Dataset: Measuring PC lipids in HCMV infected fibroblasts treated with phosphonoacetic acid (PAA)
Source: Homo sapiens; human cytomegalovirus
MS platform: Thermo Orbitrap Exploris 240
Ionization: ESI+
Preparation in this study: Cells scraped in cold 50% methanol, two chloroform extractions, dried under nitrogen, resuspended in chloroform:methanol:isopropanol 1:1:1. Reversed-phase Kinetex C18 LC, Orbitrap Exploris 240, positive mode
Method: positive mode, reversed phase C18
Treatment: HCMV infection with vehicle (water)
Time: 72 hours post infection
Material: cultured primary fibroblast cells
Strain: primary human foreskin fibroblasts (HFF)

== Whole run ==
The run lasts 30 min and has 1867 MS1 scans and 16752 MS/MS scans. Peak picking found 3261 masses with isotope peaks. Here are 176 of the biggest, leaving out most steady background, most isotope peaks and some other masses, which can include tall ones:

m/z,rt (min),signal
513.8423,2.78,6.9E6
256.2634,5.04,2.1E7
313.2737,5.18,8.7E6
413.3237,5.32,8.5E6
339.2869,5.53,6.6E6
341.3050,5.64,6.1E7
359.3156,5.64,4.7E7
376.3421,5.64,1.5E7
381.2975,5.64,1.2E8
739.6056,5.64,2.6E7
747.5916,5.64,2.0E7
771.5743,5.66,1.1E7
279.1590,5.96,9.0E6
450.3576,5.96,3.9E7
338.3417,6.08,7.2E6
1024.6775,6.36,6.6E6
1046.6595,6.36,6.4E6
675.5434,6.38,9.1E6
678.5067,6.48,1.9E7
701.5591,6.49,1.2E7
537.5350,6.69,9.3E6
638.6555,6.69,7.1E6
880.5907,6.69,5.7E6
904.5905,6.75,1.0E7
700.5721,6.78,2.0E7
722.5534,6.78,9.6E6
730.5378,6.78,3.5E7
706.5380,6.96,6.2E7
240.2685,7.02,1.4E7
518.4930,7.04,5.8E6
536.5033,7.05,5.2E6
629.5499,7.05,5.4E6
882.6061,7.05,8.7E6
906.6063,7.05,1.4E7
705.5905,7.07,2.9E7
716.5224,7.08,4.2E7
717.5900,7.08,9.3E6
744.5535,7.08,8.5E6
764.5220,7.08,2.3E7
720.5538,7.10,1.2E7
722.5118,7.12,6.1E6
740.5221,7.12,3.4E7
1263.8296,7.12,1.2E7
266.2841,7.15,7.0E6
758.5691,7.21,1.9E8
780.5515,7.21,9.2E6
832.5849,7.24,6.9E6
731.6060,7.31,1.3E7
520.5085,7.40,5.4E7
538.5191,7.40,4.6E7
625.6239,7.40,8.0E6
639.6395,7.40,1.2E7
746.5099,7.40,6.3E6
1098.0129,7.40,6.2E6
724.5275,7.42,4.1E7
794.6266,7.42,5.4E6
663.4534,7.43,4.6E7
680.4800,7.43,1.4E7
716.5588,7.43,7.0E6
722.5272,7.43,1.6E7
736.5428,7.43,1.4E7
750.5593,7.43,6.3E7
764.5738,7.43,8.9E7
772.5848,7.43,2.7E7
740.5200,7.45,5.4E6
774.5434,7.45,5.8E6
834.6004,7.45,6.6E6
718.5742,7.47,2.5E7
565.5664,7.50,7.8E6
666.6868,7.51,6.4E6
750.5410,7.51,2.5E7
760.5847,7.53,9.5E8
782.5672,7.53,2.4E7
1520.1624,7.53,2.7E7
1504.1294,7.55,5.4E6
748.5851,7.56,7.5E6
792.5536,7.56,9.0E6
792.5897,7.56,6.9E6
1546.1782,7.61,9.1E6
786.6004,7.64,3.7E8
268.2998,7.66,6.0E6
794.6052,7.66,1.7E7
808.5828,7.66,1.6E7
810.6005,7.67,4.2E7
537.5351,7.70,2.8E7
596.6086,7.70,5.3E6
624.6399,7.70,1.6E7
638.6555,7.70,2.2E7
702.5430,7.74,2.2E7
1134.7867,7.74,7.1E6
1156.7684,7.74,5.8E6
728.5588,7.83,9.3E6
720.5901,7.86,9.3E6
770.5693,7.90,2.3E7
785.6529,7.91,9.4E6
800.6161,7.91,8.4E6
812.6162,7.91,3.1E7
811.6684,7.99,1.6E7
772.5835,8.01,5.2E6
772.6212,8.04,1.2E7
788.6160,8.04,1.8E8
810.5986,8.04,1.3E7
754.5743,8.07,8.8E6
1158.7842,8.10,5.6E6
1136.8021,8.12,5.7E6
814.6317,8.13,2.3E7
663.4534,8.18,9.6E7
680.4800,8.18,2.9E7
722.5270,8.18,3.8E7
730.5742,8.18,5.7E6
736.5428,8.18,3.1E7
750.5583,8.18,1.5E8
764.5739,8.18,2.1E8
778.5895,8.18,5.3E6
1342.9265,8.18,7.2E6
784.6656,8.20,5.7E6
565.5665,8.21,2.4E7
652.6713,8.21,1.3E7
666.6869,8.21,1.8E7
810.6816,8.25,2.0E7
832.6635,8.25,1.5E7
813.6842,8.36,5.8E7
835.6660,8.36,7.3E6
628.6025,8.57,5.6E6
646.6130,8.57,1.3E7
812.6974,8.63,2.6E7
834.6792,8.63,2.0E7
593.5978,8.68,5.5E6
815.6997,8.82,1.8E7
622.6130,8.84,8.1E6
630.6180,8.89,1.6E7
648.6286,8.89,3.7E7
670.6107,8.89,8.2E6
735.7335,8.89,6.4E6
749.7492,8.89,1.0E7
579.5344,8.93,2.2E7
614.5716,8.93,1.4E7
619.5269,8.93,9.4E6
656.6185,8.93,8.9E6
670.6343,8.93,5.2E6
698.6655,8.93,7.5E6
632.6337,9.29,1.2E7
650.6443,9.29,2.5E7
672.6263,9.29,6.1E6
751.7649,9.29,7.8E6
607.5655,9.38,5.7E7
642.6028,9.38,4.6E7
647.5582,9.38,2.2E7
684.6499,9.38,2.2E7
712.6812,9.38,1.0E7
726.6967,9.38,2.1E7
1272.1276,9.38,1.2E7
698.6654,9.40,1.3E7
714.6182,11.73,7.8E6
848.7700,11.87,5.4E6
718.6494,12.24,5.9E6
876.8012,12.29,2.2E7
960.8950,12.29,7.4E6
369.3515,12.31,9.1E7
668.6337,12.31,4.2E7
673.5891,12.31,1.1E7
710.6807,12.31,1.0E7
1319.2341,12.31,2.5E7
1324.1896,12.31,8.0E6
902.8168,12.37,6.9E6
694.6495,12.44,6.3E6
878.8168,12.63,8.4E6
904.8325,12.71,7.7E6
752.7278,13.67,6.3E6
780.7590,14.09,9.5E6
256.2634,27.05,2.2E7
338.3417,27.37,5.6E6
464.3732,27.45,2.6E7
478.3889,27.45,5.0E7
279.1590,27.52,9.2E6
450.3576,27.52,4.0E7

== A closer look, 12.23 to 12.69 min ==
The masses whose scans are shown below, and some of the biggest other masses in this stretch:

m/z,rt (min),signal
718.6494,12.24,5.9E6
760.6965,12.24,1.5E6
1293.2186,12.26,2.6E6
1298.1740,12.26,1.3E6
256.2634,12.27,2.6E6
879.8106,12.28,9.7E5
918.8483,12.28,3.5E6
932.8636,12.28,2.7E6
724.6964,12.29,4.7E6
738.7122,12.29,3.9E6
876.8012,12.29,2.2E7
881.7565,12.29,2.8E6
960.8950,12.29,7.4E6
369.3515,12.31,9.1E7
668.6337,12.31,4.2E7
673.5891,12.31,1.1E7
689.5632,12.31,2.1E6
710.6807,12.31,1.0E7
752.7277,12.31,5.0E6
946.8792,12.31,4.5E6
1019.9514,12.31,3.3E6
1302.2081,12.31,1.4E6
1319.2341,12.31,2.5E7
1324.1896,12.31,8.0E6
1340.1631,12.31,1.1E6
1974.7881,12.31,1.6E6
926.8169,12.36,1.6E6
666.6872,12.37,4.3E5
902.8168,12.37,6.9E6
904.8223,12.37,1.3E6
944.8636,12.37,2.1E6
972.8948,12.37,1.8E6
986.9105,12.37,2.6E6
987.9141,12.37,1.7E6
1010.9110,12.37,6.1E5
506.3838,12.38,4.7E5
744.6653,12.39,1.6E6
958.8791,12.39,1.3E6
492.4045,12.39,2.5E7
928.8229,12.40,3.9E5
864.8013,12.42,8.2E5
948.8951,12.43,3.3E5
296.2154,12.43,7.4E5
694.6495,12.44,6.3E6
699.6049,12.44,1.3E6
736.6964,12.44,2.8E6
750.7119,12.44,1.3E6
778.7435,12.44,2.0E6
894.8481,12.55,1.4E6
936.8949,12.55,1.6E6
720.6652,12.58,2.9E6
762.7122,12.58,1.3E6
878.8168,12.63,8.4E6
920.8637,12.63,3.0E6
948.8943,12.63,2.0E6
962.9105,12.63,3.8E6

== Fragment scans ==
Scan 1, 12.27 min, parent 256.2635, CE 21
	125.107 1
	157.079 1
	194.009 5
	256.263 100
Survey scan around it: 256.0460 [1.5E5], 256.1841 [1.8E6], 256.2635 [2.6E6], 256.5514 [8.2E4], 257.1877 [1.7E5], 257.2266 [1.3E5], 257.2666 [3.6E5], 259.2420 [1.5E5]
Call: The ion is C16H34NO+. May be an in-source fragment.

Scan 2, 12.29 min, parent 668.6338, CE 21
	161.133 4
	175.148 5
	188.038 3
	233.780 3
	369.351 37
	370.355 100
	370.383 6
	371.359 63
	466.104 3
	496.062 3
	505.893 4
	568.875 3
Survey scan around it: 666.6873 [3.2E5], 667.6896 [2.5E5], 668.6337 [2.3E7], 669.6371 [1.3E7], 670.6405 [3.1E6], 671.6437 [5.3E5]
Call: The ion is C45H82NO2+. Much of the strong signal is not assigned to this ion.

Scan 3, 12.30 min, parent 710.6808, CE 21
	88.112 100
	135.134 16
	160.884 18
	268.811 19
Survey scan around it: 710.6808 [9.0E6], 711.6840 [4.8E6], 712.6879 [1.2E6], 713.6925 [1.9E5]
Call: Ion formula probably C48H88NO2+. Confidence 0.62.

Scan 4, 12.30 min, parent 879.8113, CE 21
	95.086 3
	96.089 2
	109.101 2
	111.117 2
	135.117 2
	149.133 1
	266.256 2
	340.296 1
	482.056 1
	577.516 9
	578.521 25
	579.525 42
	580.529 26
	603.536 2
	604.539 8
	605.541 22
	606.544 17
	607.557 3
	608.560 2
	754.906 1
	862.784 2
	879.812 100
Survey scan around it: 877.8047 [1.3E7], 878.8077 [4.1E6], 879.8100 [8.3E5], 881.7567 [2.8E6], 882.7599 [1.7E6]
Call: Ion formula probably C54H107N2O6+. Another ion of the same compound would help confirm this.

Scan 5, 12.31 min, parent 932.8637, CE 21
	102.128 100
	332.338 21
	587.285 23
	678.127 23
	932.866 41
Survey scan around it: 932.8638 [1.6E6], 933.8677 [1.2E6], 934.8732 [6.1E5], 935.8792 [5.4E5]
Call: Ion formula probably C59H114NO6+. Confidence 0.54.

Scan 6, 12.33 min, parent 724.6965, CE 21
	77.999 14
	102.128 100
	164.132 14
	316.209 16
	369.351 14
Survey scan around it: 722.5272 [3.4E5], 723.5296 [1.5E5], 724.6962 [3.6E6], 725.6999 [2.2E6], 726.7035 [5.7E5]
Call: Ion formula probably C49H90NO2+. Confidence 0.71.
Peaks:
- 369.351 = C27H45+

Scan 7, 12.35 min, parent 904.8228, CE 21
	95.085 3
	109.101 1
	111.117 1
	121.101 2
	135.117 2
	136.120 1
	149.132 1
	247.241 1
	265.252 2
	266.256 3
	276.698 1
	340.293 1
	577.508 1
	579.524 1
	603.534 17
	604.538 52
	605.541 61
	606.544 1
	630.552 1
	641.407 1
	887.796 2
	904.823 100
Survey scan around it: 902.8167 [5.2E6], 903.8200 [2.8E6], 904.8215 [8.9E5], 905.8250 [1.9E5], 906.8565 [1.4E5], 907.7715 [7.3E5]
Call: The ion is C57H108NO6+. The selected precursor is its M+2 isotope peak.

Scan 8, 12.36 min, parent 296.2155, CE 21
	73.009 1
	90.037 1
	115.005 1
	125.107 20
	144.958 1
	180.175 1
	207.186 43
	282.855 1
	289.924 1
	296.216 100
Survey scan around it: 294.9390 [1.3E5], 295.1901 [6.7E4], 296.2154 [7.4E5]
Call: Tentative formulas, best first: C16H30N3S+, score 0.86. Top candidate: [M+H]+ of C16H29N3S. Assuming C16H30N3S+: fragments: 207.186 C13H23N2+, 125.107 C7H13N2+.

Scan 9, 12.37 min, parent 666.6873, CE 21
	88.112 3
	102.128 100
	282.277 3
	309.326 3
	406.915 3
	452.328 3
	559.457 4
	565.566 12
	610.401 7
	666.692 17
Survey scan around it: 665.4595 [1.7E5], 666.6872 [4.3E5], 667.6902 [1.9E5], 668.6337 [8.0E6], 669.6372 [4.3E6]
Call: Tentative formulas, best first: C42H88N3O2+, score 0.52. Assuming C42H88N3O2+: fragments: 565.566 C36H73N2O2+, 102.128 C6H16N+.

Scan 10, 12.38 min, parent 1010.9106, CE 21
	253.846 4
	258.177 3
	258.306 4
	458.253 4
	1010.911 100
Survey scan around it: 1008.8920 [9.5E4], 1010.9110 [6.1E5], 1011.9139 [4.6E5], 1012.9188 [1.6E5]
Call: Ion formula probably C65H120NO6+.

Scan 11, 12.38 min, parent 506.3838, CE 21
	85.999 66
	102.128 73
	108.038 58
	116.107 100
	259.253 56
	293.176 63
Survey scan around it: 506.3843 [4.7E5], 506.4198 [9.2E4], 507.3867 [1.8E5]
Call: Ion formula probably C30H52NO5+. Confidence 0.75.
Peaks:
- 293.176 = C17H25O4+
- 116.107 = C6H14NO+
- 102.128 = C6H16N+

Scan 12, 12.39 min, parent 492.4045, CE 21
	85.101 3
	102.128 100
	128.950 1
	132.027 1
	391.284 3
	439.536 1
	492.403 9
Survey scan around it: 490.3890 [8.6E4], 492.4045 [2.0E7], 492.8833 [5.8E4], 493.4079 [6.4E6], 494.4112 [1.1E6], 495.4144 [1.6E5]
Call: Tentatively CCCCCCNC(=O)CCC(C)C1CCC2C3C(O)CC4CC(O)CCC4(C)C3CC(O)C12C (C30H53NO4, [M+H]+). Confidence 0.51.
Possible structures for C30H53NO4 [M+H]+ (probability):
- CCCCCCNC(=O)CCC(C)C1CCC2C3C(O)CC4CC(O)CCC4(C)C3CC(O)C12C (51%)
- CCCCCCNC(=O)CCC(C)C1CCC2C3C(O)C(O)C4CC(O)CCC4(C)C3CCC12C (in silico) (4%)
- not listed (45%)
Peaks:
- 492.403 = C30H54NO4+ (precursor)
- 102.128 = C6H16N+

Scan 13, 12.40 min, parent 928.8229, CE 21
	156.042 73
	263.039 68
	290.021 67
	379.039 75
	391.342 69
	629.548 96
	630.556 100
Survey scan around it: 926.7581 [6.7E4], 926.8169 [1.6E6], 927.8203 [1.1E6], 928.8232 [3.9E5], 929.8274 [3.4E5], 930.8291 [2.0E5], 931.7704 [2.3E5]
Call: Ion formula probably C59H108NO6+. The selected precursor is its M+2 isotope peak.

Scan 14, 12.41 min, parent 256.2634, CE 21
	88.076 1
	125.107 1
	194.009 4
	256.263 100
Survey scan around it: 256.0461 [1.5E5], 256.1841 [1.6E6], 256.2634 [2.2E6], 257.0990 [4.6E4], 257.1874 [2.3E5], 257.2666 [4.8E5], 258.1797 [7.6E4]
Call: The ion is C16H34NO+. May be an in-source fragment.

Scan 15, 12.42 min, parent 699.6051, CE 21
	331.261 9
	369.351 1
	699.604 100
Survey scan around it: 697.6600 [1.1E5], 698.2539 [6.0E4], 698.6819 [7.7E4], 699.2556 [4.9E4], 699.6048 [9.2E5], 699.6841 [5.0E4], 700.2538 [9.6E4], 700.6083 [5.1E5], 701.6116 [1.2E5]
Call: Lipid CE 20:2 (C47H80O2, [M+Na]+); chains and positions are not fixed. Confidence 0.90.
Peaks:
- 699.604 = C47H80NaO2+ (precursor)
- 369.351 = C27H45+
- 331.261 = C20H36NaO2+

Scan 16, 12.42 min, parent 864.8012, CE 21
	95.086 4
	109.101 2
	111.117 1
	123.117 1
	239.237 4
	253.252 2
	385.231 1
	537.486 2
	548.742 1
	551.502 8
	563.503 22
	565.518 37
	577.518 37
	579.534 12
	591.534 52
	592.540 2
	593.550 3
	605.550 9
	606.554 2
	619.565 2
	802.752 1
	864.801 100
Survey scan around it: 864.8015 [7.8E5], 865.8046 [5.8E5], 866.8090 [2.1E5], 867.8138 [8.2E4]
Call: Level 3: TG 51:1 | C54H102O6 | [M+NH4]+.
Peaks:
- 864.801 = C54H106NO6+ (precursor)
- 605.550 = C39H73O4+
- 593.550 = C38H73O4+
- 591.534 = C38H71O4+
- 579.534 = C37H71O4+
- 577.518 = C37H69O4+
- 565.518 = C36H69O4+
- 563.503 = C36H67O4+
- 551.502 = C35H67O4+
- 239.237 = C16H31O+
- 109.101 = C8H13+
- 95.086 = C7H11+

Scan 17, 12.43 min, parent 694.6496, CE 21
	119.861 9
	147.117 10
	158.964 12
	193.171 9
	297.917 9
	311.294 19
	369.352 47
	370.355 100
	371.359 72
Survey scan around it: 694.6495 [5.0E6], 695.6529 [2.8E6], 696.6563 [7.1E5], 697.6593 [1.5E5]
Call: Elutes with scan 15, and the two masses fit one molecule, C47H80O2, as [M+Na]+ there and [M+NH4]+ here. The ion is then C47H84NO2+.

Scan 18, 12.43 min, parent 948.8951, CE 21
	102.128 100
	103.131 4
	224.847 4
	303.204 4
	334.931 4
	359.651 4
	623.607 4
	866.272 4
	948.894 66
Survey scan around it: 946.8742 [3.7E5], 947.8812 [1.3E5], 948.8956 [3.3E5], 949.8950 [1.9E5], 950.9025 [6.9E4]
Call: Ion formula probably C60H118NO6+. Confidence 0.63.

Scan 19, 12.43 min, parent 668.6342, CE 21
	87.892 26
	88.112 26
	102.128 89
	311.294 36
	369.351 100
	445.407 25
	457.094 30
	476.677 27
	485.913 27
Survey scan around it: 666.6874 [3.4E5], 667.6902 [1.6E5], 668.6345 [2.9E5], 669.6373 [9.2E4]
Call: Ion formula probably C45H82NO2+. Confidence 0.69.
Peaks:
- 369.351 = C27H45+
- 311.294 = C20H39O2+

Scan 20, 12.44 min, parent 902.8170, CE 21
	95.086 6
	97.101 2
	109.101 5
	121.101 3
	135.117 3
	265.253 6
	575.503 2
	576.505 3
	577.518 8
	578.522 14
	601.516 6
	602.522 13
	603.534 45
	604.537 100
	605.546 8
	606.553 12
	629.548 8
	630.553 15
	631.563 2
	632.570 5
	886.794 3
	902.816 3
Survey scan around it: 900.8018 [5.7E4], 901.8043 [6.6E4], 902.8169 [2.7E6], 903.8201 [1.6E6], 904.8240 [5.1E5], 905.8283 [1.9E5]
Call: [M+NH4]+ of TG 54:3, C57H104O6 (rule-based lipid annotation).
Peaks:
- 902.816 = C57H108NO6+ (precursor)
- 629.548 = C41H73O4+
- 603.534 = C39H71O4+
- 577.518 = C37H69O4+
- 265.253 = C18H33O+
- 109.101 = C8H13+
- 95.086 = C7H11+

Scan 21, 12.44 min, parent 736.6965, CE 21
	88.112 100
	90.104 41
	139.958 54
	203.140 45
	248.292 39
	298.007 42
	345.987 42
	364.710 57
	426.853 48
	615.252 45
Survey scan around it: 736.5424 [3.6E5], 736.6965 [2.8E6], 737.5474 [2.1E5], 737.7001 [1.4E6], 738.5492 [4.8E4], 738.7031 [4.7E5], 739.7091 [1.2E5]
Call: Ion formula probably C50H90NO2+. Much of the strong signal is not assigned to this ion.

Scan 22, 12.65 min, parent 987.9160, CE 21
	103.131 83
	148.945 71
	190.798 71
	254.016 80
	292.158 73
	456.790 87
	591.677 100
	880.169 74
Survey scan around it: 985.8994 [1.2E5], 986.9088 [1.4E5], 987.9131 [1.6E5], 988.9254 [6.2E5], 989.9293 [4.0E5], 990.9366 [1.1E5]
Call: Ion formula probably C63H120NO6+. The selected precursor is its M+1 isotope peak.

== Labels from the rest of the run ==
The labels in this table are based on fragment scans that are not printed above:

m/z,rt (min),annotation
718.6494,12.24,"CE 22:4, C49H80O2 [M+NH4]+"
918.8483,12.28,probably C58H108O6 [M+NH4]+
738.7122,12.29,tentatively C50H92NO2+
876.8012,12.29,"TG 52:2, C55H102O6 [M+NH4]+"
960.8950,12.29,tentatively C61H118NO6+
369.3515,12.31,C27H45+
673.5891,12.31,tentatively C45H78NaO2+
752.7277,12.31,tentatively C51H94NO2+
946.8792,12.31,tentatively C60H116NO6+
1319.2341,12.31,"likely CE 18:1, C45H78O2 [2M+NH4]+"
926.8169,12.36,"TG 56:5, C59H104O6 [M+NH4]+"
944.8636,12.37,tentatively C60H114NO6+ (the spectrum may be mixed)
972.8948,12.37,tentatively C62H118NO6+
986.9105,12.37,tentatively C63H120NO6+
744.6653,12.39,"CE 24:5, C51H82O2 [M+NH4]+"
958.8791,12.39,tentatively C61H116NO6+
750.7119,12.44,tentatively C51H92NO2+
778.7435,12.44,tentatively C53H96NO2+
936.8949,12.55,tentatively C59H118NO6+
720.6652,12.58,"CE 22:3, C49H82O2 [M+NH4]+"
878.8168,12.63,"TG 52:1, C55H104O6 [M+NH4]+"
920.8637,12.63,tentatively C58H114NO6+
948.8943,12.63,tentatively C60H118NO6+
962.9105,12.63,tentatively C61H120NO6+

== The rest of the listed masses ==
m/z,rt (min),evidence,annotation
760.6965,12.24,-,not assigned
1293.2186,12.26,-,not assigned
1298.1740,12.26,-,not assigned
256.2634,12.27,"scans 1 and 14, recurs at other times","probably C16H34NO+ (perhaps background, or a peak's tail)"
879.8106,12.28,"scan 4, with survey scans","probably an isotope peak of 876.8012, and not the ion that its scan alone suggests"
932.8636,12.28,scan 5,tentatively C59H114NO6+
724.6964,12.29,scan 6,tentatively C49H90NO2+
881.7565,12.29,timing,probably [M+Na]+ of the molecule that gives 876.8012 (TG 52:2)
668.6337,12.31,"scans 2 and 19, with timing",probably [M+NH4]+ of the molecule that gives 1319.2341 (likely CE 18:1)
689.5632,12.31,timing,probably [M+K]+ of the molecule that gives 673.5891 (tentatively C45H78O2)
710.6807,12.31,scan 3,tentatively C48H88NO2+
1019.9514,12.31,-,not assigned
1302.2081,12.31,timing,probably [2M+H]+ of the molecule that gives 1319.2341 (likely CE 18:1)
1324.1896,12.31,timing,probably [2M+Na]+ of the molecule that gives 1319.2341 (likely CE 18:1)
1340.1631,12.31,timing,probably [2M+K]+ of the molecule that gives 1319.2341 (likely CE 18:1)
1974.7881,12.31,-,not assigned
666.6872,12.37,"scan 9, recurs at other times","not assigned (perhaps background, or a peak's tail)"
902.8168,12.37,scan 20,"TG 54:3, C57H104O6 [M+NH4]+"
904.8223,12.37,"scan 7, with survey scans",probably an isotope peak of 902.8168
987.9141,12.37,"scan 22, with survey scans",probably an isotope peak of 986.9105
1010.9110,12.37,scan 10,tentatively C65H120NO6+
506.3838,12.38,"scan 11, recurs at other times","tentatively C30H52NO5+ (perhaps background, or a peak's tail)"
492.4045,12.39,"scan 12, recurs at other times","tentatively CCCCCCNC(=O)CCC(C)C1CCC2C3C(O)CC4CC(O)CCC4(C)C3CC(O)C12C, C30H53NO4 [M+H]+ (perhaps background, or a peak's tail)"
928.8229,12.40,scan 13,perhaps an isotope peak of C59H108NO6+
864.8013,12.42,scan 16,"TG 51:1, C54H102O6 [M+NH4]+"
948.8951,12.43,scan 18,tentatively C60H118NO6+
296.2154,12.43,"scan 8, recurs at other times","not assigned (perhaps background, or a peak's tail)"
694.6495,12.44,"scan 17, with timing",probably [M+NH4]+ of the molecule that gives 699.6049 (CE 20:2)
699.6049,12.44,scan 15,"CE 20:2, C47H80O2 [M+Na]+"
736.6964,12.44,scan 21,tentatively C50H90NO2+ (the spectrum may be mixed)
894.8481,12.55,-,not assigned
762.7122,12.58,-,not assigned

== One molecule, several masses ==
- At 12.29 min, 2 masses probably come from one molecule, TG 52:2 (C55H102O6): 876.8012 [M+NH4]+ and 881.7565 [M+Na]+.
- At 12.31 min, 5 masses probably come from one molecule, likely CE 18:1 (C45H78O2): 1319.2341 [2M+NH4]+, 668.6337 [M+NH4]+, 1302.2081 [2M+H]+, 1324.1896 [2M+Na]+ and 1340.1631 [2M+K]+.
- At 12.31 min, 2 masses probably come from one molecule, C45H78O2: 673.5891 [M+Na]+ and 689.5632 [M+K]+.
- At 12.44 min, 2 masses probably come from one molecule, CE 20:2 (C47H80O2): 699.6049 [M+Na]+ and 694.6495 [M+NH4]+.